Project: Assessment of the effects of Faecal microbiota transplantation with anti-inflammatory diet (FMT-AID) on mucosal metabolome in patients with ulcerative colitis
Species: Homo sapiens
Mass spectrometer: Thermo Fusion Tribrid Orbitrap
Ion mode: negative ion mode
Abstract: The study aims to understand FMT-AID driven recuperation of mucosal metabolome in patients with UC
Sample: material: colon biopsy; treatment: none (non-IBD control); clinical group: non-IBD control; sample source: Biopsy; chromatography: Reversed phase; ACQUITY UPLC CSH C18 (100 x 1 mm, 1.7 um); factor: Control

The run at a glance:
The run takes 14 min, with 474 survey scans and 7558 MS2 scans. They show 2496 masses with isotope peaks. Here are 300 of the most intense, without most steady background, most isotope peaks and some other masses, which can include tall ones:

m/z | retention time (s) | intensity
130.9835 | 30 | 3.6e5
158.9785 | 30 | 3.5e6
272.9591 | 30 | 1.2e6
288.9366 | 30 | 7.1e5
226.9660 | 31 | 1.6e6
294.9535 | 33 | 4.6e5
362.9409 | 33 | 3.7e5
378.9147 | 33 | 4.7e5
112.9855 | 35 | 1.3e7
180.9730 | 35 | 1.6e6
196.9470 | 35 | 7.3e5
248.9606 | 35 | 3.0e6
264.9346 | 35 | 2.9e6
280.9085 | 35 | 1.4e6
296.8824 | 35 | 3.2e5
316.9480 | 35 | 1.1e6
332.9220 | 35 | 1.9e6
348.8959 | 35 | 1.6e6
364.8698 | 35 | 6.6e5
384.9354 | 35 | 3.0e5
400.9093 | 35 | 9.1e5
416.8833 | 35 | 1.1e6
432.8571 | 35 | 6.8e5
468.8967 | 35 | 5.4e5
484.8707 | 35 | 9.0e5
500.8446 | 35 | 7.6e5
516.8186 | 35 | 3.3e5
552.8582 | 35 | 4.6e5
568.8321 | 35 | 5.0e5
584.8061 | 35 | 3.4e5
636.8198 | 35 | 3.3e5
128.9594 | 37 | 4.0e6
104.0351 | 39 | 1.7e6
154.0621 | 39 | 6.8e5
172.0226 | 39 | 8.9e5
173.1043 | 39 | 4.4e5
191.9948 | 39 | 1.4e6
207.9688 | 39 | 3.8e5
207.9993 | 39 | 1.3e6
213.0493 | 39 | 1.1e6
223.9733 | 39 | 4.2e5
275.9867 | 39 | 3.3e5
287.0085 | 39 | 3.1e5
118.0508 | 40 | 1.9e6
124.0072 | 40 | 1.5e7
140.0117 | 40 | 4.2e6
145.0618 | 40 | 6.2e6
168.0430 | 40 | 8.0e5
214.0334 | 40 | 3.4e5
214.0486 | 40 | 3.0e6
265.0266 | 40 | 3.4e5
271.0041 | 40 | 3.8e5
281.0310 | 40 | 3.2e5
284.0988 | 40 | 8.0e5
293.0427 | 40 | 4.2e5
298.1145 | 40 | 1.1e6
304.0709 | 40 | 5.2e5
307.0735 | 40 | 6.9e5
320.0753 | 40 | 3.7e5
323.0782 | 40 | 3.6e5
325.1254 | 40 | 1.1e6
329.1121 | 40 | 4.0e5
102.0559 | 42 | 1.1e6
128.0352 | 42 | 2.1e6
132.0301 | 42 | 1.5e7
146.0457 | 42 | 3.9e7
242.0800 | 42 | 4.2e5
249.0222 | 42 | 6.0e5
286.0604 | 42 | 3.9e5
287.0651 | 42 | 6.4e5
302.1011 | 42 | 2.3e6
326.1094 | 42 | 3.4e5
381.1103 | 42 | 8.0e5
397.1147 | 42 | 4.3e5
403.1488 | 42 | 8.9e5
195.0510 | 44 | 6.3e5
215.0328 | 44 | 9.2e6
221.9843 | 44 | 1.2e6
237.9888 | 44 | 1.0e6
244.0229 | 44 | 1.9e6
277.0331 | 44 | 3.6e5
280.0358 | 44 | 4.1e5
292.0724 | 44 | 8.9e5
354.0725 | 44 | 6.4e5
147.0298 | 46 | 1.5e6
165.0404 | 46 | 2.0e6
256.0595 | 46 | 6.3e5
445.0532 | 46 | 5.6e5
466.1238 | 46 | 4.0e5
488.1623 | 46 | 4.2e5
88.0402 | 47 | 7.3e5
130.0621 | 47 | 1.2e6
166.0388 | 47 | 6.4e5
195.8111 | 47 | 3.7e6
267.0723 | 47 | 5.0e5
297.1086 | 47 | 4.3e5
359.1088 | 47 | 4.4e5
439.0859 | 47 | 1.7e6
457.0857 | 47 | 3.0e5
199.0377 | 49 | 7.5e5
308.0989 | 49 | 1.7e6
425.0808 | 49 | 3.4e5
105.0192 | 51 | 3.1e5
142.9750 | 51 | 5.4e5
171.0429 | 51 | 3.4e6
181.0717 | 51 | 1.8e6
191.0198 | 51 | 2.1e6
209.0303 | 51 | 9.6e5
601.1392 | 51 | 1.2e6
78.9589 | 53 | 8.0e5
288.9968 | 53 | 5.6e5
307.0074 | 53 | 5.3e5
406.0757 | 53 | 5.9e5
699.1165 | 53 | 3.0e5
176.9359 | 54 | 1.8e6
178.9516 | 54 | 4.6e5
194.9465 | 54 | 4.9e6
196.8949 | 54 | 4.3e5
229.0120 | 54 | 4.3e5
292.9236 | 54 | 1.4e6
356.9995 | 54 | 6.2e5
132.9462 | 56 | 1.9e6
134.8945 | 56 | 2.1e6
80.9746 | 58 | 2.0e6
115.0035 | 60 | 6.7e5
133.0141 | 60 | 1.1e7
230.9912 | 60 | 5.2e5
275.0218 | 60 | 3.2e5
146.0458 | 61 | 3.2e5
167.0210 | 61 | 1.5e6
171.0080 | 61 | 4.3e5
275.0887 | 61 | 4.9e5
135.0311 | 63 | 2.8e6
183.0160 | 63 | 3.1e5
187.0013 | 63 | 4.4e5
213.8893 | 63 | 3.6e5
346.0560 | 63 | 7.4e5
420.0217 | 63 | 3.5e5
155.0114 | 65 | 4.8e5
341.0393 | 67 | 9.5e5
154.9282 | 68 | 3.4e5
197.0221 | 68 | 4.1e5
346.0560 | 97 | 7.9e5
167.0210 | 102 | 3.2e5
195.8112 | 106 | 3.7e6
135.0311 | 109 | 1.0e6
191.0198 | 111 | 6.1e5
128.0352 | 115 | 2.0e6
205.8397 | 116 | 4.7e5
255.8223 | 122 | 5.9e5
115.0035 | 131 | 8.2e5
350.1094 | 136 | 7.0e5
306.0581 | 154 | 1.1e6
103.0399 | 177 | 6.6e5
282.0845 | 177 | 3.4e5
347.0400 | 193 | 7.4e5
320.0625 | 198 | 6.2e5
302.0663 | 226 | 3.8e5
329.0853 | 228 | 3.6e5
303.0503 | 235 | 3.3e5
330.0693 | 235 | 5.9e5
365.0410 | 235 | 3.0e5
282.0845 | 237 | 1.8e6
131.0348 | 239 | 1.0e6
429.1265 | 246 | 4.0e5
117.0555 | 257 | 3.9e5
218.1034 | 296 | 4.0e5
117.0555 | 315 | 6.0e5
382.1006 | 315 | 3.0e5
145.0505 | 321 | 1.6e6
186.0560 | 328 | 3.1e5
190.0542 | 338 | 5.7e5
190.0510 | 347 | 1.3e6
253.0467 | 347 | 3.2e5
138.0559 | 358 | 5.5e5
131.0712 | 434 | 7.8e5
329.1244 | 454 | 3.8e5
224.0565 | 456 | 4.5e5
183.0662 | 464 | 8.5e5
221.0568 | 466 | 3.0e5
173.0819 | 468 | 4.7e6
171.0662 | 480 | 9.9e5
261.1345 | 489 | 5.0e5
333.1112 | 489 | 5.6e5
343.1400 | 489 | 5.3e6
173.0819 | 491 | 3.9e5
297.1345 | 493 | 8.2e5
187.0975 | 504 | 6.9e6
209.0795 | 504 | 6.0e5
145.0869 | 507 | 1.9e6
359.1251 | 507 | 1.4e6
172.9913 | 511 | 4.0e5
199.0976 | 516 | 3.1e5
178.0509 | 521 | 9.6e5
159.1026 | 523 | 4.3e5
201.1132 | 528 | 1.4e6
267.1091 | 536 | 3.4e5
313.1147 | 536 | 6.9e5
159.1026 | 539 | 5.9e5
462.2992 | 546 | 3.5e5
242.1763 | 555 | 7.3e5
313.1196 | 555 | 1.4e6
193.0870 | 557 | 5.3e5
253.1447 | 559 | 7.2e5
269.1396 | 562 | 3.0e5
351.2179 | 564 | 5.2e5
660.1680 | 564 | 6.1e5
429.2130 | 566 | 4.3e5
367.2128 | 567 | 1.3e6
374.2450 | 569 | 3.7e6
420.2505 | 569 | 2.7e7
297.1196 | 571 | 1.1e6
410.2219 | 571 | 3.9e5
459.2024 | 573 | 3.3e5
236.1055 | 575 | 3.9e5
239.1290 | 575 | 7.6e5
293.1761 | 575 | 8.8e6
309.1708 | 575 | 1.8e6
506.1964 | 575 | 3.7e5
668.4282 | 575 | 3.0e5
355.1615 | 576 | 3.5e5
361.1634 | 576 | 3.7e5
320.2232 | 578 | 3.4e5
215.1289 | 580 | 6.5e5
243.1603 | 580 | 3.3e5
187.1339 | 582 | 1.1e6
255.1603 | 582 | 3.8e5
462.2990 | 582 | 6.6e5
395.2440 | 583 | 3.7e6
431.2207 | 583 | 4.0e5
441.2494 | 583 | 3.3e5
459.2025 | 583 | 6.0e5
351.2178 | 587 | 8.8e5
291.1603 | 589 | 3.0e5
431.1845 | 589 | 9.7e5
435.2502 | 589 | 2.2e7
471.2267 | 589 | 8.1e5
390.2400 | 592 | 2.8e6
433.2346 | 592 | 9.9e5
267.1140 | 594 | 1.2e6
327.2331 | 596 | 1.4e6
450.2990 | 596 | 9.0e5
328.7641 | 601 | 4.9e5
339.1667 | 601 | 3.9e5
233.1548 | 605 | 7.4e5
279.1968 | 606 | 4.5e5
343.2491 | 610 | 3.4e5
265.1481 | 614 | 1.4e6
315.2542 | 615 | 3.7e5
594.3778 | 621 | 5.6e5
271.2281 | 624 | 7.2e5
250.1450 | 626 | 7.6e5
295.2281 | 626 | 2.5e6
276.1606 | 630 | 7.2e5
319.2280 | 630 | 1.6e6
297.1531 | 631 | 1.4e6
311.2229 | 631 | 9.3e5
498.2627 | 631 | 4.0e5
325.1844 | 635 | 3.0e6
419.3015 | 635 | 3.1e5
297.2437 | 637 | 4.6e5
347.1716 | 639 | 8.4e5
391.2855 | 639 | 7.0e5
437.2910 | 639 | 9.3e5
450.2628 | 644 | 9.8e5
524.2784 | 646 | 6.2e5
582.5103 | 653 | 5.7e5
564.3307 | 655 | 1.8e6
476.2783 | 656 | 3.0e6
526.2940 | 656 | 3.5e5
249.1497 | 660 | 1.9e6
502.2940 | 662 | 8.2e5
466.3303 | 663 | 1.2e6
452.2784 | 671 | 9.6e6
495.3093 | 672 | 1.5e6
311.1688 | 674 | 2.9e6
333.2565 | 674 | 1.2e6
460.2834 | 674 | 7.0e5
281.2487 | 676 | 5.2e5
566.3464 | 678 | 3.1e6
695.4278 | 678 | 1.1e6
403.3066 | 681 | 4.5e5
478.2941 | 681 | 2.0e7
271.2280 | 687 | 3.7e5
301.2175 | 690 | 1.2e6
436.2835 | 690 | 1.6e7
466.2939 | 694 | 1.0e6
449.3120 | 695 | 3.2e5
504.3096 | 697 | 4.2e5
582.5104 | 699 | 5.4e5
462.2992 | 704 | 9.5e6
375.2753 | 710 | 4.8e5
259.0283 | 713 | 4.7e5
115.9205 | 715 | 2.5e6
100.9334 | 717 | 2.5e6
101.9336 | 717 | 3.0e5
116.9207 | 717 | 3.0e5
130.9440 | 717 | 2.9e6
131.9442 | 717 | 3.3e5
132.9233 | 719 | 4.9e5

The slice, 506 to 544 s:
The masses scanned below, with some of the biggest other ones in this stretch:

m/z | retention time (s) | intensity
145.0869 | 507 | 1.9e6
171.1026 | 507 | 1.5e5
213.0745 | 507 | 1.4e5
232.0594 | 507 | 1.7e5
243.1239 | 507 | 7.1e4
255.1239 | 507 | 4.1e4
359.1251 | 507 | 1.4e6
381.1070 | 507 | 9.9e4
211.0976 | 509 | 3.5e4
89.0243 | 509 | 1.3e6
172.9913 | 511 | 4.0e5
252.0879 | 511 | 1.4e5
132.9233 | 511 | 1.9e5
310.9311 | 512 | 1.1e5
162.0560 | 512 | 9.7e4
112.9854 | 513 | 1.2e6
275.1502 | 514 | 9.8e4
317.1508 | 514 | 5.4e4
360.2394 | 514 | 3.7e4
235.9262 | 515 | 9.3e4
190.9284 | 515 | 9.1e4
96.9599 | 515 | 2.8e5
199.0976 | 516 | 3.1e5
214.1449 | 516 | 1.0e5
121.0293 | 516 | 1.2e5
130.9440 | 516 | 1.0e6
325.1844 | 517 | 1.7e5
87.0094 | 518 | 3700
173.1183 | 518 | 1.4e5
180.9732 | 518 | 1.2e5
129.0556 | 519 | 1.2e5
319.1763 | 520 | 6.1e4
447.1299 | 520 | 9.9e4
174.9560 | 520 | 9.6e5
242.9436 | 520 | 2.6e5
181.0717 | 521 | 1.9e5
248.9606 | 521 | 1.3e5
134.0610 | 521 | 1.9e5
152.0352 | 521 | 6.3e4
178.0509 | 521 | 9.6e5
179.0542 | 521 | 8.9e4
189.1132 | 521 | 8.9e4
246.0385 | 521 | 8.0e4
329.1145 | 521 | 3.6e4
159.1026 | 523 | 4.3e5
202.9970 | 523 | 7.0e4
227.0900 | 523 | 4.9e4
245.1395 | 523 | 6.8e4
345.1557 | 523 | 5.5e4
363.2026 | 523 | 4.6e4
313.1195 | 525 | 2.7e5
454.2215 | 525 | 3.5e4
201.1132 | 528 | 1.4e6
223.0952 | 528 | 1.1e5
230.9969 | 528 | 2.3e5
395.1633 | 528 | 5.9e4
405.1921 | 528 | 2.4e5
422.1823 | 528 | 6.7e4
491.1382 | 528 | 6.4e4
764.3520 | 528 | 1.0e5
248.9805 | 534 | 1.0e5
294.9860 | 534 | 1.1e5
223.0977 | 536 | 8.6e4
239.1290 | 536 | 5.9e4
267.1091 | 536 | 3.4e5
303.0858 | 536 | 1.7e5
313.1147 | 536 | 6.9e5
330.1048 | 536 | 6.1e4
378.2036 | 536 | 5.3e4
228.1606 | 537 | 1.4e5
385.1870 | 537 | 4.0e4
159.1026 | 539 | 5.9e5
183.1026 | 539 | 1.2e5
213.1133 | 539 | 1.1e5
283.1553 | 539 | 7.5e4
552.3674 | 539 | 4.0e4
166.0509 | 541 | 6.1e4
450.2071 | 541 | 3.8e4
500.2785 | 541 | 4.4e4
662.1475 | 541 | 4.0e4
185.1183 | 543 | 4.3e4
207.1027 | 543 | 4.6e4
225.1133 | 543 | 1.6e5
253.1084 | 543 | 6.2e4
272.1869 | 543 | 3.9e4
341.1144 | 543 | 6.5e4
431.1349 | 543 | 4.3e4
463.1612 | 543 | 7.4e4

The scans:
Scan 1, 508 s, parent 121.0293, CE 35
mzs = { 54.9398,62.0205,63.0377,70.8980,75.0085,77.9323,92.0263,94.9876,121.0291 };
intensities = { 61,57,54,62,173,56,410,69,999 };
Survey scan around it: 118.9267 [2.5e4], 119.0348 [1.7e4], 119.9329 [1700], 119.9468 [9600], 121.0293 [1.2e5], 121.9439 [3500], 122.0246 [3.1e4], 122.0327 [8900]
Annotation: Best ion formula, uncertain: C7H5O2-.

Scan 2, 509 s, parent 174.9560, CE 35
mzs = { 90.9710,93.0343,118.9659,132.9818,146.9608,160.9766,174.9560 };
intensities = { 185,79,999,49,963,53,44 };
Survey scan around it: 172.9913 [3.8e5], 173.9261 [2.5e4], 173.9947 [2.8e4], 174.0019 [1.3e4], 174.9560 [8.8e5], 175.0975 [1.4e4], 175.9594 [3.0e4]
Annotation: Probably not a sample metabolite as such: calcium adduct ion, CaC3H3O6-. Confidence 0.89.

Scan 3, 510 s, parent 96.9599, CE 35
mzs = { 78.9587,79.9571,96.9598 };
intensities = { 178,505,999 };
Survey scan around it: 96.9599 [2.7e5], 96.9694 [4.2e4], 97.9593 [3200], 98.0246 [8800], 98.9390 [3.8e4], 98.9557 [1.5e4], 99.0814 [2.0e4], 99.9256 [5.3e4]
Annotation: Composition HO4S-; not identified further. May be an in-source fragment. Confidence 0.94.

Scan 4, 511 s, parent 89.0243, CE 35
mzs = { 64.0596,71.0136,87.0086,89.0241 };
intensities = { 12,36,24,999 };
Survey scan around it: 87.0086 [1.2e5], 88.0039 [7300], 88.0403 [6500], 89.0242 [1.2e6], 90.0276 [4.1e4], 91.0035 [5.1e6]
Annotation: Best ion formula, uncertain: C3H5O3-.

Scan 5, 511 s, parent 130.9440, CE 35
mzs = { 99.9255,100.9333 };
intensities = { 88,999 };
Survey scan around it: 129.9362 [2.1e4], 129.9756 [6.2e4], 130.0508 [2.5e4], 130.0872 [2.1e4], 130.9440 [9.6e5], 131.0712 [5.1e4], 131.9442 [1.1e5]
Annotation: Likely inorganic or metal-containing ion. Confidence 0.80.

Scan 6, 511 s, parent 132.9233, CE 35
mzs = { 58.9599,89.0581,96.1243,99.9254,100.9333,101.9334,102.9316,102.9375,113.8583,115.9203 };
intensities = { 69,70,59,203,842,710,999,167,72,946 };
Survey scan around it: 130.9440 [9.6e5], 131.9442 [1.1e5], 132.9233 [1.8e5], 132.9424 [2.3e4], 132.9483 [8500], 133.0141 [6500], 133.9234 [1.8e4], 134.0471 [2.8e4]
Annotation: Likely inorganic or metal-containing ion. Confidence 0.80.

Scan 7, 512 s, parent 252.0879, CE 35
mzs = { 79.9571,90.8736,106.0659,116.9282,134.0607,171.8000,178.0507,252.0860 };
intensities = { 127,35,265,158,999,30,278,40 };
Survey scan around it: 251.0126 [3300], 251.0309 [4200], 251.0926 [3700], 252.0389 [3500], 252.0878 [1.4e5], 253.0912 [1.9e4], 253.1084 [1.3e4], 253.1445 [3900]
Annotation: Composition C12H14NO5-; not identified further. Confidence 0.97.
Peak formulas, by exact mass: 252.0860 = C12H14NO5- (precursor) | 178.0507 = C9H8NO3- (C3H6O2 lost) | 134.0607 = C8H8NO- | 106.0659 = C7H8N-

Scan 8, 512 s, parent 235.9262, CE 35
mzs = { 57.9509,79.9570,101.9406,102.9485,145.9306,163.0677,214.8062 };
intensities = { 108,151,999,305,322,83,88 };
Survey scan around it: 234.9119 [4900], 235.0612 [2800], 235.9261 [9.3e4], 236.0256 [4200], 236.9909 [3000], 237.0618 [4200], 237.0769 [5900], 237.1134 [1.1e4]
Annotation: Likely inorganic or metal-containing ion. Confidence 0.80.

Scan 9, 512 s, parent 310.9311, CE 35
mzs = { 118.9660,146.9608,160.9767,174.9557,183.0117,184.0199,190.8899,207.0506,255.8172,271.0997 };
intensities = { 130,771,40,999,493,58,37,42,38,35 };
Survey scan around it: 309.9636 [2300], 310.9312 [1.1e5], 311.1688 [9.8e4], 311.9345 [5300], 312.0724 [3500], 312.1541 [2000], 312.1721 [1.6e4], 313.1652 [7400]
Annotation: Likely inorganic or metal-containing ion. Confidence 0.80.

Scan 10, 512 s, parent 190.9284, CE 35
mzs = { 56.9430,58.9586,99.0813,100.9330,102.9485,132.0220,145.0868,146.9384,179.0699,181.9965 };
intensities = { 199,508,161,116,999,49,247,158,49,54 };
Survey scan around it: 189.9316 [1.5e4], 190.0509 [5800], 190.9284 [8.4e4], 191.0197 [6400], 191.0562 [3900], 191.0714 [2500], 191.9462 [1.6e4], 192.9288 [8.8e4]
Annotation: Likely inorganic or metal-containing ion. Confidence 0.80.

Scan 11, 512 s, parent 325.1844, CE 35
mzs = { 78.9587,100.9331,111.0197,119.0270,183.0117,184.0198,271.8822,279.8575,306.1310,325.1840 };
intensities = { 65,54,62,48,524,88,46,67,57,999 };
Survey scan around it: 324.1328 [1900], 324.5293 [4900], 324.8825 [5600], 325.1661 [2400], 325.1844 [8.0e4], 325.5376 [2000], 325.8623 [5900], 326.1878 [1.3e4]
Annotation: Ion C18H29O3S-, likely [M-H]- of C18H30O3S; structure open. A better scan would help confirm this. Confidence 0.93.
Ranked candidates for C18H30O3S [M-H]-: Dodecylbenzenesulfonic acid, CCCCCCCCCCCCc1ccc(S(=O)(=O)O)cc1: 0.29 | 4-dodecan-2-ylbenzenesulfonic acid, CCCCCCCCCCC(C)c1ccc(S(=O)(=O)O)cc1: 0.13 | 4-dodecan-3-ylbenzenesulfonic acid, CCCCCCCCCC(CC)c1ccc(S(=O)(=O)O)cc1: 0.11 | 4-dodecan-4-ylbenzenesulfonic acid, CCCCCCCCC(CCC)c1ccc(S(=O)(=O)O)cc1: 0.04 | 4-dodecan-6-ylbenzenesulfonic acid, CCCCCCC(CCCCC)c1ccc(S(=O)(=O)O)cc1: 0.03 | none of these: 0.40
Peak formulas, by exact mass: 325.1840 = C18H29O3S- (precursor) | 184.0198 = C8H8O3S-• | 183.0117 = C8H7O3S-

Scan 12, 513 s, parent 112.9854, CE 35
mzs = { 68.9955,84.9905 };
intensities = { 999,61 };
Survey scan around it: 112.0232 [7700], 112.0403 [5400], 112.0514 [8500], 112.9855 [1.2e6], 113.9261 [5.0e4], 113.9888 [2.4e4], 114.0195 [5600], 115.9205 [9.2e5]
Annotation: Best ion formula, uncertain: C2F3O2-. Confidence 0.54.
Ranked candidates for C2HF3O2 [M-H]-: Trifluoroacetic acid, O=C(O)C(F)(F)F: 0.49 | none of these: 0.51
Peak formulas, by exact mass: 84.9905 = CF3O- (CO lost) | 68.9955 = CF3- (CO2 lost)

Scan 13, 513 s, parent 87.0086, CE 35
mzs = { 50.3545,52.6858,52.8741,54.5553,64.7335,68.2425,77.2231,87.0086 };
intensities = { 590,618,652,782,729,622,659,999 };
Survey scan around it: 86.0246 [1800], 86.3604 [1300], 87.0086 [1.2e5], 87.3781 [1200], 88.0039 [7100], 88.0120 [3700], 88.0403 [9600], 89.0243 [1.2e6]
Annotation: Composition C3H3O3-; not identified further. May be an in-source fragment. Much of the strong signal is not assigned to this ion.

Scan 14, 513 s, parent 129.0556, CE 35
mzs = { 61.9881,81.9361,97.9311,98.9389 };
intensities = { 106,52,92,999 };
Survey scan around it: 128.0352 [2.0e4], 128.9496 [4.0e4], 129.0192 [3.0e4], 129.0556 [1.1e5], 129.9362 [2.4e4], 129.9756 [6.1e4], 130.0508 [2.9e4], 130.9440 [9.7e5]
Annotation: Best ion formula, uncertain: C6H9O3-. A better scan would help confirm this. Much of the strong signal is not assigned to this ion.

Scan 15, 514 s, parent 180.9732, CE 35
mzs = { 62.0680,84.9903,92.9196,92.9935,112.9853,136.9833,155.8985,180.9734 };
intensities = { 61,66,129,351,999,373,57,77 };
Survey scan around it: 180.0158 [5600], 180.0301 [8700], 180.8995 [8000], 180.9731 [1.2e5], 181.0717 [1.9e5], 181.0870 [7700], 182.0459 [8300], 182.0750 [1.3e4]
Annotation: [M-H+HCOONa]- of C2HF3O2, probably Trifluoroacetic acid, O=C(O)C(F)(F)F. Another ion of the same compound would help confirm this. Confidence 0.73. The spectrum may be mixed.
Peak formulas, by exact mass: 180.9734 = C3HF3NaO4- (precursor) | 136.9833 = C2HF3NaO2- (CO2 lost) | 112.9853 = C2F3O2- (CHNaO2 lost) | 84.9903 = CF3O- (C2HNaO3 lost)

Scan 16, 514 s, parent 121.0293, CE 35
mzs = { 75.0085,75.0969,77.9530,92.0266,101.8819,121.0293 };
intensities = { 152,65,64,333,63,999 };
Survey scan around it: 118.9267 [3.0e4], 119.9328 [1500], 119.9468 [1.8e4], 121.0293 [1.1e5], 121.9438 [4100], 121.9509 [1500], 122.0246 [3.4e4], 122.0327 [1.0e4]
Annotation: Best ion formula, uncertain: C7H5O2-.

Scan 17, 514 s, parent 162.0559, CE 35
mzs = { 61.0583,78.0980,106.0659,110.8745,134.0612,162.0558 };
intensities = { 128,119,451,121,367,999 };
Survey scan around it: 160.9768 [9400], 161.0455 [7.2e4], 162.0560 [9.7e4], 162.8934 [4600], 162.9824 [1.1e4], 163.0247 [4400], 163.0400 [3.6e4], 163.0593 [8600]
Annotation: Ion C9H8NO2-, likely [M-H]- of C9H9NO2; structure open. Confidence 0.79.
Peak formulas, by exact mass: 162.0558 = C9H8NO2- (precursor) | 134.0612 = C8H8NO- (CO lost) | 106.0659 = C7H8N- (C2O2 lost)

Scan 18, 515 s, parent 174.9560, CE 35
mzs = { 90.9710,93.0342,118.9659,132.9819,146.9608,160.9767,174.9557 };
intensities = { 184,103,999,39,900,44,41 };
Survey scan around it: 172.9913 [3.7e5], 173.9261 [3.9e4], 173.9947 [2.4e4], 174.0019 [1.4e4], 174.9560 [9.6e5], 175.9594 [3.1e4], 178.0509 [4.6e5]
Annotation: Probably not a sample metabolite as such: calcium adduct ion, CaC3H3O6-. Confidence 0.89.

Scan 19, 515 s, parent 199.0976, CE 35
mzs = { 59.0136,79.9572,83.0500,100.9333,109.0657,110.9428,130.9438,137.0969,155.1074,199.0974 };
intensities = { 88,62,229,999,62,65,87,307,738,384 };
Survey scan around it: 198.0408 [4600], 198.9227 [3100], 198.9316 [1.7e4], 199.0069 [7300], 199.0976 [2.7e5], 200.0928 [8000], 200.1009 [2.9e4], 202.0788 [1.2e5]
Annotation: Ion C10H15O4-, likely [M-H]- of C10H16O4; structure open. Confidence 0.84.
Ranked candidates for C10H16O4 [M-H]-: 5-Pentyltetrahydro-2-oxo-3-furancarboxylic acid, CCCCCC1CC(C(=O)O)C(=O)O1: 0.13 | Camphoric acid, CC1(C(=O)O)CCC(C(=O)O)C1(C)C: 0.03 | 2-[1-(carboxymethyl)cyclohexyl]acetic acid, O=C(O)CC1(CC(=O)O)CCCCC1: 0.03 | none of these: 0.81
Peak formulas, by exact mass: 199.0974 = C10H15O4- (precursor) | 155.1074 = C9H15O2- (CO2 lost) | 137.0969 = C9H13O- (CH2O3 lost) | 109.0657 = C7H9O- (C3H6O3 lost) | 83.0500 = C5H7O- | 59.0136 = C2H3O2-

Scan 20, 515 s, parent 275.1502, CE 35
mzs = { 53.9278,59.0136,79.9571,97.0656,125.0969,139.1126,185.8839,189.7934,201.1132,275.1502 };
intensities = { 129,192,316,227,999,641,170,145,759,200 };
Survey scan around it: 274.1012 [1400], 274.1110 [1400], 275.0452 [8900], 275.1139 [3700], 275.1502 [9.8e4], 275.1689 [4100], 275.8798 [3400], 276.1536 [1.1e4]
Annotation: Composition C13H23O6-; not identified further. Confidence 0.98.
Peak formulas, by exact mass: 275.1502 = C13H23O6- (precursor) | 201.1132 = C10H17O4- (C3H6O2 lost) | 139.1126 = C9H15O- | 125.0969 = C8H13O- | 97.0656 = C6H9O- | 59.0136 = C2H3O2-

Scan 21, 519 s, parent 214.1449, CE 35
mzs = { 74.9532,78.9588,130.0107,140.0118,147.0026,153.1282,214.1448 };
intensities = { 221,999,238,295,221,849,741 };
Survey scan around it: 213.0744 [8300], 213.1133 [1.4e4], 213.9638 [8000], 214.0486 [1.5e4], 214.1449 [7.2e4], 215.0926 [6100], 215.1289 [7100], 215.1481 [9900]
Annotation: Best ion formula, uncertain: C11H20NO3-. Much of the strong signal is not assigned to this ion.

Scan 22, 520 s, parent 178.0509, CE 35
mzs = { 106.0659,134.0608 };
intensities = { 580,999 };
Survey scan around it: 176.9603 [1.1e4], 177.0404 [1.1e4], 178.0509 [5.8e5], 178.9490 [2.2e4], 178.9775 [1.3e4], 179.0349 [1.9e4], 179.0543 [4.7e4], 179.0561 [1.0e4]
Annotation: Ion C9H8NO3-, likely [M-H]- of C9H9NO3; structure open. Confidence 0.94.
Ranked candidates for C9H9NO3 [M-H]-: 2-propanoylpyridine-4-carboxylic acid, CCC(=O)c1cc(C(=O)O)ccn1: 0.08 | 4-oxo-4-pyridin-2-ylbutanoic acid, O=C(O)CCC(=O)c1ccccn1: 0.04 | none of these: 0.88
Peak formulas, by exact mass: 134.0608 = C8H8NO- (CO2 lost) | 106.0659 = C7H8N- (C2O3 lost)

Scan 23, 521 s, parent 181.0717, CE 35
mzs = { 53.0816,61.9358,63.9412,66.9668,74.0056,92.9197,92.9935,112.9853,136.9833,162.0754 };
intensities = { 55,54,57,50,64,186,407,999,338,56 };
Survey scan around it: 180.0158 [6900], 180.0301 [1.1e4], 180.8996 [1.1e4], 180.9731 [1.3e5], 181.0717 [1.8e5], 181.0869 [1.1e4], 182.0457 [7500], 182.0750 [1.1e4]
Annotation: Best ion formula, uncertain: C6H13O6-. Much of the strong signal is not assigned to this ion.

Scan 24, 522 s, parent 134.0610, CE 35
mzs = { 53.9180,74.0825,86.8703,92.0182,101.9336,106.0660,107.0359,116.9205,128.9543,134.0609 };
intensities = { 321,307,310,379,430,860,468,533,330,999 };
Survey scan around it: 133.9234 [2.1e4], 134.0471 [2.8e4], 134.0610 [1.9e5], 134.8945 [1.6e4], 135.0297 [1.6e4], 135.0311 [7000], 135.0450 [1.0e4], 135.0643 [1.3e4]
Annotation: Appears at about the same time as scan 22, whose fragments include this mass, so it may be a piece broken off in the ion source. From this scan alone: Composition C8H8NO-; not identified further. May be an in-source fragment. Much of the strong signal is not assigned to this ion.

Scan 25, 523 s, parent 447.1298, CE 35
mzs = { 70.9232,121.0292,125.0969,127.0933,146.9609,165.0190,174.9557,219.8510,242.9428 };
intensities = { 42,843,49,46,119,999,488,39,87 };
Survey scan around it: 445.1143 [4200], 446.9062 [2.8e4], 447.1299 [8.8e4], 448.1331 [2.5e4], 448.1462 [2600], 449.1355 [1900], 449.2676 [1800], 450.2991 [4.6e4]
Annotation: Best ion formula, uncertain: C22H23O10-. Confidence 0.71.
Peak formulas, by exact mass: 165.0190 = C8H5O4- | 125.0969 = C8H13O- | 121.0292 = C7H5O2-

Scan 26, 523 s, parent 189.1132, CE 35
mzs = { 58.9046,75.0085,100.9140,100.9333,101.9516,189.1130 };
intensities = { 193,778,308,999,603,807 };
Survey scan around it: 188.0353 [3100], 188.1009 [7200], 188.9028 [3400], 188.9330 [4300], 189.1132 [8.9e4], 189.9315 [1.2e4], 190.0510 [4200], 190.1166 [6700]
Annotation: Best ion formula, uncertain: C9H17O4-. Much of the strong signal is not assigned to this ion.

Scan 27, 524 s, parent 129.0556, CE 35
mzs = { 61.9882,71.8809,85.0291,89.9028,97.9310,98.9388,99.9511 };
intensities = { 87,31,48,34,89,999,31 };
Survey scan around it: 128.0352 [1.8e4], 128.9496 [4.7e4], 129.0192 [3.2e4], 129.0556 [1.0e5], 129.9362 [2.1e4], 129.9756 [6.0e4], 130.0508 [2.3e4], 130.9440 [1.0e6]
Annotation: Composition C6H9O3-; not identified further. A better scan would help confirm this. Much of the strong signal is not assigned to this ion.

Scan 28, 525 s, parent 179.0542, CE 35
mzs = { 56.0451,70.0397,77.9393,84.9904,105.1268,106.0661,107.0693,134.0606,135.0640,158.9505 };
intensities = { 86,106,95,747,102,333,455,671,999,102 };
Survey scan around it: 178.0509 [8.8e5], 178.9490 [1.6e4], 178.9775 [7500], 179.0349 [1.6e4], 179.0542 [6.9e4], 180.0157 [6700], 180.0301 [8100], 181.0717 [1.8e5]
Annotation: Composition C9H8NO3-; not identified further. What was isolated is the M+1 isotope of that ion.

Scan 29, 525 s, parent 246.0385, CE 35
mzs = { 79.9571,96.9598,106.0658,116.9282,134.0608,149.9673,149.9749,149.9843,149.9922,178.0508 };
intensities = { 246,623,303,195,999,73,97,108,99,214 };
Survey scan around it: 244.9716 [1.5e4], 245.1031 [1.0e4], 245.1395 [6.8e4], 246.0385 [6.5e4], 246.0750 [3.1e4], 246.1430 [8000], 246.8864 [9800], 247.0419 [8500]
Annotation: Comes out with scan 22, and together they fit one molecule, C9H9NO3, as [M-H]- there and [M-H+HCOONa]- here. So this ion is probably C10H9NNaO5-.
Peak formulas, by exact mass: 178.0508 = C9H8NO3- (CHNaO2 lost) | 134.0608 = C8H8NO- | 106.0658 = C7H8N-

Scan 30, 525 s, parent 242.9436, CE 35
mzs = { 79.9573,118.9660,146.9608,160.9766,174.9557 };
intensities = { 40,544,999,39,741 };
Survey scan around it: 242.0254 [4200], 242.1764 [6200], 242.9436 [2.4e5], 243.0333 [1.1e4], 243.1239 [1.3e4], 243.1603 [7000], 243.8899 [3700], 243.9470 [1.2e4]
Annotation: Likely inorganic or metal-containing ion. A better scan would help confirm this. Confidence 0.78.

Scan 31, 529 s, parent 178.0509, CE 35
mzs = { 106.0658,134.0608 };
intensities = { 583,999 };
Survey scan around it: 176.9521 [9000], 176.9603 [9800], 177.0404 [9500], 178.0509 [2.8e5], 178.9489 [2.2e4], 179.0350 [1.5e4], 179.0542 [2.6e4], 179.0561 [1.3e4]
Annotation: Ion C9H8NO3-, likely [M-H]- of C9H9NO3; structure open. Confidence 0.92.
Peak formulas, by exact mass: 134.0608 = C8H8NO- (CO2 lost) | 106.0658 = C7H8N- (C2O3 lost)

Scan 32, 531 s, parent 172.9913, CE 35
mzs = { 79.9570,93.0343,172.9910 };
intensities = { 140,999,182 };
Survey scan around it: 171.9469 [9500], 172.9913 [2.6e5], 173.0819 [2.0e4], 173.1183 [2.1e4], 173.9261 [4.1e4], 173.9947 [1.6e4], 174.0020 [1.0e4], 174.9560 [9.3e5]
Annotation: Phenylsulfate, O=S(=O)(O)Oc1ccccc1; C6H6O4S, [M-H]-. No standard was run. Confidence 0.94.
Ranked candidates for C6H6O4S [M-H]-: Phenylsulfate, O=S(=O)(O)Oc1ccccc1: 0.94 | none of these: 0.06
Peak formulas, by exact mass: 172.9910 = C6H5O4S- (precursor) | 93.0343 = C6H5O- (SO3 lost)

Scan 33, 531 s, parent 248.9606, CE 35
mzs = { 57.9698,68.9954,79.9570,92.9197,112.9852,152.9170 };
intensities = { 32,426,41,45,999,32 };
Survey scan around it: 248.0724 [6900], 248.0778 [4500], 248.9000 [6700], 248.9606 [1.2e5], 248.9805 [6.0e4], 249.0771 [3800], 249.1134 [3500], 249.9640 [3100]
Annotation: Likely inorganic or metal-containing ion. Confidence 0.80.

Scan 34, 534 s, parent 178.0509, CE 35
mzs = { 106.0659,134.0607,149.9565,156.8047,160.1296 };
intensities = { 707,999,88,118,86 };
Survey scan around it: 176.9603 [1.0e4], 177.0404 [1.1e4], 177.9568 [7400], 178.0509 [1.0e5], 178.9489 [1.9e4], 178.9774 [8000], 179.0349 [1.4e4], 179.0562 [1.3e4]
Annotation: Ion C9H8NO3-, likely [M-H]- of C9H9NO3; structure open. Confidence 0.90.
Peak formulas, by exact mass: 134.0607 = C8H8NO- (CO2 lost) | 106.0659 = C7H8N- (C2O3 lost)

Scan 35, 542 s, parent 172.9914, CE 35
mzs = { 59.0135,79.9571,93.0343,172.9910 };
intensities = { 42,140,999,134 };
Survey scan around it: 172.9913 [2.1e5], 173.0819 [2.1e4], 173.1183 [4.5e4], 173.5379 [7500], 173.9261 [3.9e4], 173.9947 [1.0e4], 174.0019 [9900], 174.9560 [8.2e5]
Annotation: Phenylsulfate, O=S(=O)(O)Oc1ccccc1; C6H6O4S, [M-H]-. No standard was run. Confidence 0.93.
Ranked candidates for C6H6O4S [M-H]-: Phenylsulfate, O=S(=O)(O)Oc1ccccc1: 0.93 | none of these: 0.07
Peak formulas, by exact mass: 172.9910 = C6H5O4S- (precursor) | 93.0343 = C6H5O- (SO3 lost) | 59.0135 = C2H3O2-

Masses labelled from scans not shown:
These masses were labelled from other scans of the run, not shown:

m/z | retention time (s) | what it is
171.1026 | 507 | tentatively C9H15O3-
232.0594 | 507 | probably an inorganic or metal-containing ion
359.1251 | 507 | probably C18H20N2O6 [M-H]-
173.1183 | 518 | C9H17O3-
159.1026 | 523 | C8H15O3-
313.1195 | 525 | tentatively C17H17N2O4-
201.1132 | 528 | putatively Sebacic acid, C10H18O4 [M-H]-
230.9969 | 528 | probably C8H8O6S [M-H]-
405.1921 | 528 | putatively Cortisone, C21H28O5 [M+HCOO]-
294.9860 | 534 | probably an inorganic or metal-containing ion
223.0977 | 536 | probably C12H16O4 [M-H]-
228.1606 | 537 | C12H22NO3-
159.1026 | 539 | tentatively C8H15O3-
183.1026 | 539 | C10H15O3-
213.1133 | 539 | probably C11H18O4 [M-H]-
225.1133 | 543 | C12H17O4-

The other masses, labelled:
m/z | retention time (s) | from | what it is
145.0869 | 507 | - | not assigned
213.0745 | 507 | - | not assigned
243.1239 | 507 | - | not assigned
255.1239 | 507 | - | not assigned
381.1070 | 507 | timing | probably [M+Na-2H]- of the molecule that gives 359.1251 (C18H20N2O6)
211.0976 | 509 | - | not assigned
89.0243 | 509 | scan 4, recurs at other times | tentatively C3H5O3- (perhaps background, or a peak's tail)
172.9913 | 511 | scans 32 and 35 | Phenylsulfate, C6H6O4S [M-H]-
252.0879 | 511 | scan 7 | C12H14NO5-
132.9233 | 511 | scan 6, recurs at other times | probably an inorganic or metal-containing ion (perhaps background, or a peak's tail)
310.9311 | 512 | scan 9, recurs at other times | probably an inorganic or metal-containing ion (perhaps background, or a peak's tail)
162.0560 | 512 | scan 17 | probably C9H9NO2 [M-H]-
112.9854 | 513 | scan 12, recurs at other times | tentatively C2F3O2- (perhaps background, or a peak's tail)
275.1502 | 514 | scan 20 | C13H23O6-
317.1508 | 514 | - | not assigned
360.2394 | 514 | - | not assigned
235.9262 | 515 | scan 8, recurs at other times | probably an inorganic or metal-containing ion (perhaps background, or a peak's tail)
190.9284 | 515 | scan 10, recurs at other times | probably an inorganic or metal-containing ion (perhaps background, or a peak's tail)
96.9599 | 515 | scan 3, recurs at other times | probably HO4S- (perhaps background, or a peak's tail)
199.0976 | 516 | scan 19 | probably C10H16O4 [M-H]-
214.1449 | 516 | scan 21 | tentatively C11H20NO3- (the spectrum may be mixed)
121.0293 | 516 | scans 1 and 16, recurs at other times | tentatively C7H5O2- (perhaps background, or a peak's tail)
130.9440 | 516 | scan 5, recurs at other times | probably an inorganic or metal-containing ion (perhaps background, or a peak's tail)
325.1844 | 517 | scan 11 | probably C18H30O3S [M-H]-
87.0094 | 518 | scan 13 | probably C3H3O3- (the spectrum may be mixed)
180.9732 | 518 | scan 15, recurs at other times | likely Trifluoroacetic acid, C2HF3O2 [M-H+HCOONa]- (the spectrum may be mixed), usually a lab contaminant (perhaps background, or a peak's tail)
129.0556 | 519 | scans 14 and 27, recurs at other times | tentatively C6H9O3- (the spectrum may be mixed) (perhaps background, or a peak's tail)
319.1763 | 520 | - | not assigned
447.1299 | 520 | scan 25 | tentatively C22H23O10-
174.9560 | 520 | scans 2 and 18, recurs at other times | probably a calcium adduct ion (perhaps background, or a peak's tail)
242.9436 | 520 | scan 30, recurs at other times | probably an inorganic or metal-containing ion (perhaps background, or a peak's tail)
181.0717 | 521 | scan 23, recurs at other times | tentatively C6H13O6- (the spectrum may be mixed) (perhaps background, or a peak's tail)
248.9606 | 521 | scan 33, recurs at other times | probably an inorganic or metal-containing ion (perhaps background, or a peak's tail)
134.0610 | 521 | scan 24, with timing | C8H8NO-, probably an in-source fragment of the molecule that gives 178.0509 (C9H9NO3)
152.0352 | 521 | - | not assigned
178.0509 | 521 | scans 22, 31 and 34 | probably C9H9NO3 [M-H]-
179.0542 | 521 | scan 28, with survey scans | probably an isotope peak of 178.0509
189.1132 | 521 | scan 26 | tentatively C9H17O4- (the spectrum may be mixed)
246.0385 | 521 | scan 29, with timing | probably [M-H+HCOONa]- of the molecule that gives 178.0509 (C9H9NO3)
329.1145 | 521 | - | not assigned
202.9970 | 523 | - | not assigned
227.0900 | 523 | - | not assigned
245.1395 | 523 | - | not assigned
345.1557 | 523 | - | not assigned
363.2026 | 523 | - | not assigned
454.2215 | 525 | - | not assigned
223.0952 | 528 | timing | probably [M+Na-2H]- of the molecule that gives 201.1132 (putatively Sebacic acid)
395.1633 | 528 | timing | probably [M+Cl]- of the molecule that gives 405.1921 (putatively Cortisone)
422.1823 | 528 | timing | probably [M+NO3]- of the molecule that gives 405.1921 (putatively Cortisone)
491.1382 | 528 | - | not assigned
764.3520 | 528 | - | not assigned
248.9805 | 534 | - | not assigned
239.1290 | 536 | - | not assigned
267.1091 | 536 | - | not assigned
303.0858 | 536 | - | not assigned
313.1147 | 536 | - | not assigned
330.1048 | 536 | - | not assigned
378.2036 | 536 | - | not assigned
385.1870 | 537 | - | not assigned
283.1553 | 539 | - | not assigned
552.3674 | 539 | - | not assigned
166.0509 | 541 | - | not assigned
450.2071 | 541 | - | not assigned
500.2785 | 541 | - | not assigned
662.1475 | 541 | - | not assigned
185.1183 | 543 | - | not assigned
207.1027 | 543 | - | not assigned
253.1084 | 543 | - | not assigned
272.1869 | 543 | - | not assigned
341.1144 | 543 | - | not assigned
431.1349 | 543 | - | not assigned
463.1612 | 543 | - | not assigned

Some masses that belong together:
- At 507 s, 2 masses probably come from one molecule, C18H20N2O6: 359.1251 [M-H]- and 381.1070 [M+Na-2H]-.
- At 521 s, 3 masses probably come from one molecule, C9H9NO3: 178.0509 [M-H]-, 246.0385 [M-H+HCOONa]- and 134.0610 fragment.
- At 528 s, 2 masses probably come from one molecule, putatively Sebacic acid (C10H18O4): 201.1132 [M-H]- and 223.0952 [M+Na-2H]-.
- At 528 s, 3 masses probably come from one molecule, putatively Cortisone (C21H28O5): 405.1921 [M+HCOO]-, 395.1633 [M+Cl]- and 422.1823 [M+NO3]-.